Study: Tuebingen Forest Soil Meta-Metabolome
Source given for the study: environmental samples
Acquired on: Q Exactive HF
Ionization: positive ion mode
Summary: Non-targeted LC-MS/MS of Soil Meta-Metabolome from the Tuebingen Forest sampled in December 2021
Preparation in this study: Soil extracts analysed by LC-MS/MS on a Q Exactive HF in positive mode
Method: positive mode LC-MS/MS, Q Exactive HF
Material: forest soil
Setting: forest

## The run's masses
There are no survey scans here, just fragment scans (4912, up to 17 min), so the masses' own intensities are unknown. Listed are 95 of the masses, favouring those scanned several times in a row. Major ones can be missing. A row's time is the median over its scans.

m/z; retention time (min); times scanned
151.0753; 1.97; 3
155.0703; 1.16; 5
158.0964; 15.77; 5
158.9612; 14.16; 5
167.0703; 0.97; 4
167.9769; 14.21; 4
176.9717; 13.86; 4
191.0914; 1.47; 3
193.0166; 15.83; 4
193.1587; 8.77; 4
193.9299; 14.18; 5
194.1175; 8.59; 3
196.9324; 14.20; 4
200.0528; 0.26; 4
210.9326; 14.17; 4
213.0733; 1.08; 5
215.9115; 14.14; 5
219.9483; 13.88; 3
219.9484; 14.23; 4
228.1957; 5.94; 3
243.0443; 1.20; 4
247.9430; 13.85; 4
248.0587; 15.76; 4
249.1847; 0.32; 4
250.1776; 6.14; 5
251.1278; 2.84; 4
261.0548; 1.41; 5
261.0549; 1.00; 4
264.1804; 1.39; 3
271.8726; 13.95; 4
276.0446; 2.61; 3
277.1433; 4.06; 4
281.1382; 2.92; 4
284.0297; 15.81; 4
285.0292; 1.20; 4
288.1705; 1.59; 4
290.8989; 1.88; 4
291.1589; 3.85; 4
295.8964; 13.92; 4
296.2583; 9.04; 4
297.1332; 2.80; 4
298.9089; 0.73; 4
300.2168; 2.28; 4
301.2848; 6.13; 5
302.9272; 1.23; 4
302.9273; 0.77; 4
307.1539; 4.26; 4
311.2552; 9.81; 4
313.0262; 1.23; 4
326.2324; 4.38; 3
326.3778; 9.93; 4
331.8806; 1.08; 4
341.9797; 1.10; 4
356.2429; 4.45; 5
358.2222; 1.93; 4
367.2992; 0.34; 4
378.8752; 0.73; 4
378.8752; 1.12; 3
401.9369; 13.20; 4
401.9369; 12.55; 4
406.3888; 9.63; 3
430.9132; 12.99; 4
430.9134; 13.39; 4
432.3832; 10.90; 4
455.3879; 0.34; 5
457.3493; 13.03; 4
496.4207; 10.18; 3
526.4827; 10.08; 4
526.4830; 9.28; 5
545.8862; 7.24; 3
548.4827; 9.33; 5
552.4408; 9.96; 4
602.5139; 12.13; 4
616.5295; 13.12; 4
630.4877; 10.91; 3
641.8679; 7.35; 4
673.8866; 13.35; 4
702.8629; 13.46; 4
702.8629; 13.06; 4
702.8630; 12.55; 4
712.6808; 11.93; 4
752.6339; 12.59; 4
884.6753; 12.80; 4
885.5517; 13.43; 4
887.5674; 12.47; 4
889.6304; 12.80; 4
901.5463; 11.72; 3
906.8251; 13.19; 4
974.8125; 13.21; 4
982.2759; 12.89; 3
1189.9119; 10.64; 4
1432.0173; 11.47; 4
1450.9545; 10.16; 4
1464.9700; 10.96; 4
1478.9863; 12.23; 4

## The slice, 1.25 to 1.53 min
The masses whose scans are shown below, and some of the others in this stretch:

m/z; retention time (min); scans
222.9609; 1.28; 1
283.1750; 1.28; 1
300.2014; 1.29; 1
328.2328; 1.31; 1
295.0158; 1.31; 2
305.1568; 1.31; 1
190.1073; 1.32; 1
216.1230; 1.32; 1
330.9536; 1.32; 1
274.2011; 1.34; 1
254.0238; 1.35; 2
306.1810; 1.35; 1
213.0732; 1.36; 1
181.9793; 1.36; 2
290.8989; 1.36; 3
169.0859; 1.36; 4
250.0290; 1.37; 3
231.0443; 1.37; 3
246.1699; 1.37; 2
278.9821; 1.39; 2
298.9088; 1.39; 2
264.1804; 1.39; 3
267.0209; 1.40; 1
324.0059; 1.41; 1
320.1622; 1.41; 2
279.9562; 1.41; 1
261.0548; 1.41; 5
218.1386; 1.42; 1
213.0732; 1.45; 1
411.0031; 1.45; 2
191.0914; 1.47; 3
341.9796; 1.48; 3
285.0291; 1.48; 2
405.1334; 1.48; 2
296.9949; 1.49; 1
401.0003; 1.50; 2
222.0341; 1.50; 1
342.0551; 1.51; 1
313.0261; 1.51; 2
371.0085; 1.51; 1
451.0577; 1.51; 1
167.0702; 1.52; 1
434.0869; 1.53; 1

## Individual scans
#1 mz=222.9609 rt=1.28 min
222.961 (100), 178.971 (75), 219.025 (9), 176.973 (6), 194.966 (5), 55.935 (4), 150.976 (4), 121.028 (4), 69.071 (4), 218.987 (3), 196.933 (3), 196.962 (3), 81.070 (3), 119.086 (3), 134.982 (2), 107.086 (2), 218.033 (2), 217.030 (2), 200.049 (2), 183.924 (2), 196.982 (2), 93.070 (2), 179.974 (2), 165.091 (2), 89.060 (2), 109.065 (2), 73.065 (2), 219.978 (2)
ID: Likely inorganic or metal-containing ion. Estimated probability 0.80.

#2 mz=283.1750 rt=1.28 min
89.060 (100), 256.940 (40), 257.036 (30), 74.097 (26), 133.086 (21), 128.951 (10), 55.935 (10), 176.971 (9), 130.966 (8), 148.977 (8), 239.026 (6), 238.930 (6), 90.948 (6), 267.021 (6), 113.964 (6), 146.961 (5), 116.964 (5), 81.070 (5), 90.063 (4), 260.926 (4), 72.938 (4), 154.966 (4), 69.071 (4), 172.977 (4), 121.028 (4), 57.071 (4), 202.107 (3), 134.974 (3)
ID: [M+H]+ of C12H26O7; best candidate, uncertain: Hexaethylene glycol, OCCOCCOCCOCCOCCOCCO. Estimated probability 0.56.
Ranked candidates for C12H26O7 [M+H]+:
- 0.56 Hexaethylene glycol, OCCOCCOCCOCCOCCOCCO
- 0.44 none of these
Fragment ions:
- 81.070: C6H9+
- 89.060: C4H9O2+ (loss of C8H18O5)

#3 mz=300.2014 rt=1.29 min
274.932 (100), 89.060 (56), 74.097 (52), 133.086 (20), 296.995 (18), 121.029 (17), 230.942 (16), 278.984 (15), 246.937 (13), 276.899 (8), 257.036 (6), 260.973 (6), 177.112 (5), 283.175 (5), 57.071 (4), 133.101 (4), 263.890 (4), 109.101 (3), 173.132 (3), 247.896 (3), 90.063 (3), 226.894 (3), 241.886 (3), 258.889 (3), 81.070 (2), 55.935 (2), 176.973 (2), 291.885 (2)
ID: Elutes with scan 2, and the two masses fit one molecule, C12H26O7, as [M+H]+ there and [M+NH4]+ here. The ion is then C12H30NO7+.

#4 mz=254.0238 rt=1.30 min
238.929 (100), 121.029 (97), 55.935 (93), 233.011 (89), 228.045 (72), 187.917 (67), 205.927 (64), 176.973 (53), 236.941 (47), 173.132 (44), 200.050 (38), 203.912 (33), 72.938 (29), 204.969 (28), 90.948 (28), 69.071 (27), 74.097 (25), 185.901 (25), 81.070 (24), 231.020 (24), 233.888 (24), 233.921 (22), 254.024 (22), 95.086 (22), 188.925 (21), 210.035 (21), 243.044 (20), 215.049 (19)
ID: Reads as iron adduct ion (FeC11H13NONa+). Estimated probability 0.79.

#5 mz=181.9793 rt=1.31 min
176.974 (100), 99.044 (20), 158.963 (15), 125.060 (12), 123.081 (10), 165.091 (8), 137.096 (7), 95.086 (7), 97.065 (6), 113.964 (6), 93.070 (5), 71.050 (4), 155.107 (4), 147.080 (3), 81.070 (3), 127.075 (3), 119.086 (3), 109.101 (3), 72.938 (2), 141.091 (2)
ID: Likely inorganic or metal-containing ion. A better scan would help confirm this. Estimated probability 0.78.

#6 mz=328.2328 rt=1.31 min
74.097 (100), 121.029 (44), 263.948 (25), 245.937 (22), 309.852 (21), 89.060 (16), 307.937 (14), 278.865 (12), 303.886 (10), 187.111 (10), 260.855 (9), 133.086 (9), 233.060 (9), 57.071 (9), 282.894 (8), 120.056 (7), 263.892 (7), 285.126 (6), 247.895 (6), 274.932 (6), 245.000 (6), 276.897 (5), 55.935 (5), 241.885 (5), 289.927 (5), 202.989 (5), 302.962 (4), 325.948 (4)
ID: Composition C14H34NO7+; not identified further. Estimated probability 0.95. Class: Organooxygen compounds. A better scan would help confirm this.
Fragment ions:
- 57.071: C4H9+
- 89.060: C4H9O2+
- 121.029: C7H5O2+

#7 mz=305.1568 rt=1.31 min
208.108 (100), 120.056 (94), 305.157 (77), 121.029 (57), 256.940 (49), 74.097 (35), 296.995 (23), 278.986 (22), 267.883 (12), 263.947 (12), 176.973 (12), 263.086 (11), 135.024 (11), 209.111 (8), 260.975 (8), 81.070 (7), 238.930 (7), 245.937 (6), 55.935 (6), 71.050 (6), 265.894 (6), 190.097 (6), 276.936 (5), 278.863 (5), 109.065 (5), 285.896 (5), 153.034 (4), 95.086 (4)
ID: Elutes with scan 2, and the two masses fit one molecule, C12H26O7, as [M+H]+ there and [M+Na]+ here. [M+Na]+ of C12H26O7; best candidate, uncertain: Hexaethylene glycol, OCCOCCOCCOCCOCCOCCO. Another ion of the same compound would help confirm this. Estimated probability 0.57.
Fragment ions:
- 71.050: C4H7O+
- 81.070: C6H9+
- 95.086: C7H11+
- 109.065: C7H9O+
- 121.029: C7H5O2+
- 305.157: C12H26NaO7+ (precursor)

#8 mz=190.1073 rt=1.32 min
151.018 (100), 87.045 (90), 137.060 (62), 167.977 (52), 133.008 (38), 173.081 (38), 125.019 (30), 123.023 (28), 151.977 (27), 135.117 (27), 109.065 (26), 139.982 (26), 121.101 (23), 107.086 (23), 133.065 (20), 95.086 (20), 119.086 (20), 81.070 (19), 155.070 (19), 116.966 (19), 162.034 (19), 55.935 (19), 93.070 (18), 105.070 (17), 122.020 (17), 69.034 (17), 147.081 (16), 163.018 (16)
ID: Tentative composition C8H16NO4+. Much of the strong signal is not assigned to this ion.

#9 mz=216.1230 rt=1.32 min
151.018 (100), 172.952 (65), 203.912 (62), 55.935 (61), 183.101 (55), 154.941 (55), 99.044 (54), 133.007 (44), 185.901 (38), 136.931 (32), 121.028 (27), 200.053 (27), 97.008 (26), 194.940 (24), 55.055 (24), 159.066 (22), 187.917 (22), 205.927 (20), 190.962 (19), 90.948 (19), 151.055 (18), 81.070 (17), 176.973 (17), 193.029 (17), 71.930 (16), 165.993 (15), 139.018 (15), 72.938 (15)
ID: Composition C10H18NO4+; not identified further. A better scan would help confirm this. Much of the strong signal is not assigned to this ion.

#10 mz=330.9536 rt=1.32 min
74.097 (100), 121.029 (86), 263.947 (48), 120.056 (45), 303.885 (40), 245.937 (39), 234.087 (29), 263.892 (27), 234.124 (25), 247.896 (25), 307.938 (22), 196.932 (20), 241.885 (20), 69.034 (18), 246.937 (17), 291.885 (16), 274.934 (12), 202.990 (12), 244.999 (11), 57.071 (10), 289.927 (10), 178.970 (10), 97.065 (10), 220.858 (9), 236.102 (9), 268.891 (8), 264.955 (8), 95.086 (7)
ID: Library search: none. Formula: undetermined. By mass alone: 120.056 C6H6N3+, 97.065 C6H9O+, 95.086 C7H11+, 74.097 C4H12N+, 69.034 C4H5O+.

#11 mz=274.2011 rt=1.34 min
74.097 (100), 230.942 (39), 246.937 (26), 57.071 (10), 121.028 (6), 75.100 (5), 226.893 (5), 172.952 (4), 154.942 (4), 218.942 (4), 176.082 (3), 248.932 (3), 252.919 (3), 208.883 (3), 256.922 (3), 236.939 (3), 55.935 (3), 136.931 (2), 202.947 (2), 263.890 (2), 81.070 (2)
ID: Composition C14H28NO4+; not identified further. Estimated probability 0.96.
Fragment ions:
- 57.071: C4H9+
- 121.028: C7H5O2+

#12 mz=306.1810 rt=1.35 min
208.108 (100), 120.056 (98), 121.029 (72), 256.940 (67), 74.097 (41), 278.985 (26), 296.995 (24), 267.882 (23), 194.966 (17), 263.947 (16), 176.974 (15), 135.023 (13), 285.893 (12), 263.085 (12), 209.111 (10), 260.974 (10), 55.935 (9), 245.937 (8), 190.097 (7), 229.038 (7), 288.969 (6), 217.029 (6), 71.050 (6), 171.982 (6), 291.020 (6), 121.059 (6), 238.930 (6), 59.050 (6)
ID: Tentative composition C16H24N3O3+. Estimated probability 0.54.
Fragment ions:
- 59.050: C3H7O+
- 71.050: C4H7O+
- 74.097: C4H12N+
- 120.056: C6H6N3+ (loss of C10H18O3)
- 121.029: C7H5O2+ (loss of C9H19N3O)
- 190.097: C10H12N3O+ (loss of C6H12O2)
- 208.108: C10H14N3O2+ (loss of C6H10O)

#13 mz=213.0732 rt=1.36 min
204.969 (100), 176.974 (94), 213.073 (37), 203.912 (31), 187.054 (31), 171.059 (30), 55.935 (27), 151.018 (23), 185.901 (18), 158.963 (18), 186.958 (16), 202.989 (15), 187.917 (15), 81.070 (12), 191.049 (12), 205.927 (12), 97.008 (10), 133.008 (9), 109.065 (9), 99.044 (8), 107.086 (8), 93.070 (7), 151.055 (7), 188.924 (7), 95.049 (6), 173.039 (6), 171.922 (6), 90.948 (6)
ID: Tentative composition C8H14NaO5+. This spectrum alone may not be enough to confirm it. Much of the strong signal is not assigned to this ion.

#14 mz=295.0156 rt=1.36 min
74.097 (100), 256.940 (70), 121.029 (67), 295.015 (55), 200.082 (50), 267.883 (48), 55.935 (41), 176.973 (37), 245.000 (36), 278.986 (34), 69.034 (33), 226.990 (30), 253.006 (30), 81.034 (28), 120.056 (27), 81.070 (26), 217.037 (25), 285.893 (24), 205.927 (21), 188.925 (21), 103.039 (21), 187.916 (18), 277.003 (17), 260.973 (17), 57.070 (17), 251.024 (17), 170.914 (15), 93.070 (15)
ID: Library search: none. Formula: undetermined. Losses from the precursor: C2H2O to 253.006. By mass alone: 93.070 C7H9+, 81.070 C6H9+, 81.034 C5H5O+, 74.097 C4H12N+, 57.070 C4H9+.

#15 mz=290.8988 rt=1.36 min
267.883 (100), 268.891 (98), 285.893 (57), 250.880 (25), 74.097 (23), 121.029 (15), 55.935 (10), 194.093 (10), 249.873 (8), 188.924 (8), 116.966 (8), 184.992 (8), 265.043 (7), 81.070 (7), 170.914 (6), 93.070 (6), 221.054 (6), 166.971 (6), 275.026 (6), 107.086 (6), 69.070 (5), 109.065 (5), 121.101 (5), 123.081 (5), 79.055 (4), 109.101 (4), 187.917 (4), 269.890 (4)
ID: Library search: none. Formula: undetermined. By mass alone: 81.070 C6H9+, 74.097 C4H12N+.

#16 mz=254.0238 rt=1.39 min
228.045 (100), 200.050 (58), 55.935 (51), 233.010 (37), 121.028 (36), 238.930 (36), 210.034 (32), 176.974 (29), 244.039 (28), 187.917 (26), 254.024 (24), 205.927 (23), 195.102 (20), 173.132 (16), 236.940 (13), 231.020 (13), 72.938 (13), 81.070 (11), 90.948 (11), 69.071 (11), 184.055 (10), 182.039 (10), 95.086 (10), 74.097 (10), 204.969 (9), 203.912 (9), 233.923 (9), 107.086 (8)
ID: Reads as iron adduct ion (FeC11H13NONa+). Estimated probability 0.79.

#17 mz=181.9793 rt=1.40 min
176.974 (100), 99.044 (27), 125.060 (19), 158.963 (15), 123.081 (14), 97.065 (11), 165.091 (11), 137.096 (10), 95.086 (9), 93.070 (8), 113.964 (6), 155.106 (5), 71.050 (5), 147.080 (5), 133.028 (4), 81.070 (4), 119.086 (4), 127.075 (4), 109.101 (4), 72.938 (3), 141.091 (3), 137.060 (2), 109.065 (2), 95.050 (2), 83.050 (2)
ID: Likely inorganic or metal-containing ion. A better scan would help confirm this. Estimated probability 0.78.

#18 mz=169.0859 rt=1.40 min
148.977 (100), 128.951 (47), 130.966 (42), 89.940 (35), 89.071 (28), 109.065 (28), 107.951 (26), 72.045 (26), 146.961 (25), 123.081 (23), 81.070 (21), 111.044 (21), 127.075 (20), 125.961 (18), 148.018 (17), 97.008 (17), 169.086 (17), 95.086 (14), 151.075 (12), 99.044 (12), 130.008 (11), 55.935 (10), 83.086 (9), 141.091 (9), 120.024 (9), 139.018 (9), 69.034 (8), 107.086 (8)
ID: Ion C9H13O3+, likely [M+H]+ of C9H12O3; structure open. Much of the strong signal is not assigned to this ion.

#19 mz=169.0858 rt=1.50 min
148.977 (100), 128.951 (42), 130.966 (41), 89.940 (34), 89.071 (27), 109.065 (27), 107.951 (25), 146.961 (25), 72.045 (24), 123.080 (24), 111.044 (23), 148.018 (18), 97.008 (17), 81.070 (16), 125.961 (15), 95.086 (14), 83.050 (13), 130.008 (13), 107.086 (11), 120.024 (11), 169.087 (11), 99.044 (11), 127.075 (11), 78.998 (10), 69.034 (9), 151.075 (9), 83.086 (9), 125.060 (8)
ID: Ion C9H13O3+, likely [M+H]+ of C9H12O3; structure open. Much of the strong signal is not assigned to this ion.

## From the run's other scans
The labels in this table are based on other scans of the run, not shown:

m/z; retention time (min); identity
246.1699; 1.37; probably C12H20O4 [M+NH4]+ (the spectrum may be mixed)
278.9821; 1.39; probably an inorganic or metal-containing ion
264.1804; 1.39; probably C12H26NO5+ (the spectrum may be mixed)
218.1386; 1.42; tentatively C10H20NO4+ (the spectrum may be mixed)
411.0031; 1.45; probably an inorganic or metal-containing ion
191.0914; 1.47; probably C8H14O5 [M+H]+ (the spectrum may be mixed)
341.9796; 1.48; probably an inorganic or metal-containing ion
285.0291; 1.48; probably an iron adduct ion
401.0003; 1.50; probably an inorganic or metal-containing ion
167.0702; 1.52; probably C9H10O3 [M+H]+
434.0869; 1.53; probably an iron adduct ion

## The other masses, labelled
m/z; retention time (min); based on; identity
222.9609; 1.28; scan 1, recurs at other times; probably an inorganic or metal-containing ion (perhaps background, or a peak's tail)
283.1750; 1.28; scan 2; tentatively Hexaethylene glycol, C12H26O7 [M+H]+, usually a lab contaminant
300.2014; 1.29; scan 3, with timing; probably [M+NH4]+ of the molecule that gives 283.1750 (tentatively Hexaethylene glycol), usually a lab contaminant
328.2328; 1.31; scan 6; probably C14H34NO7+
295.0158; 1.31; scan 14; unknown
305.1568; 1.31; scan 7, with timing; probably [M+Na]+ of the molecule that gives 283.1750 (tentatively Hexaethylene glycol), usually a lab contaminant
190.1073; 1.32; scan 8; tentatively C8H16NO4+ (the spectrum may be mixed)
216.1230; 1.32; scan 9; probably C10H18NO4+ (the spectrum may be mixed)
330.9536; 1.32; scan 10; unknown
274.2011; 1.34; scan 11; C14H28NO4+
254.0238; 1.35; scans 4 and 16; probably an iron adduct ion
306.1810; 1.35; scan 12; tentatively C16H24N3O3+
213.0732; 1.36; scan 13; tentatively C8H14NaO5+ (the spectrum may be mixed)
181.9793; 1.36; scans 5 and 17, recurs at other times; probably an inorganic or metal-containing ion (perhaps background, or a peak's tail)
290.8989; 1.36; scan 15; unknown
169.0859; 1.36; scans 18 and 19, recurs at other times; probably C9H12O3 [M+H]+ (the spectrum may be mixed) (perhaps background, or a peak's tail)
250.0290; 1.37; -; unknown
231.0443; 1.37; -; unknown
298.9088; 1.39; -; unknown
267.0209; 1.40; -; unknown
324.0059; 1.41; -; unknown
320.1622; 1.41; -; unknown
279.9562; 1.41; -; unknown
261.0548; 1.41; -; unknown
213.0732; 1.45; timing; probably [M+Na]+ of the molecule that gives 191.0914 (C8H14O5)
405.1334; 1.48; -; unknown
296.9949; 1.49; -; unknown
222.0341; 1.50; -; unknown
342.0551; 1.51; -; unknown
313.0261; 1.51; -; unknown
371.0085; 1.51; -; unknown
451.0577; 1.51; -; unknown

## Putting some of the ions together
- At 1.28 min, 3 masses probably come from one molecule, tentatively Hexaethylene glycol (C12H26O7), usually a lab contaminant: 283.1750 [M+H]+, 305.1568 [M+Na]+ and 300.2014 [M+NH4]+.
- At 1.47 min, 2 masses probably come from one molecule, C8H14O5: 191.0914 [M+H]+ and 213.0732 [M+Na]+.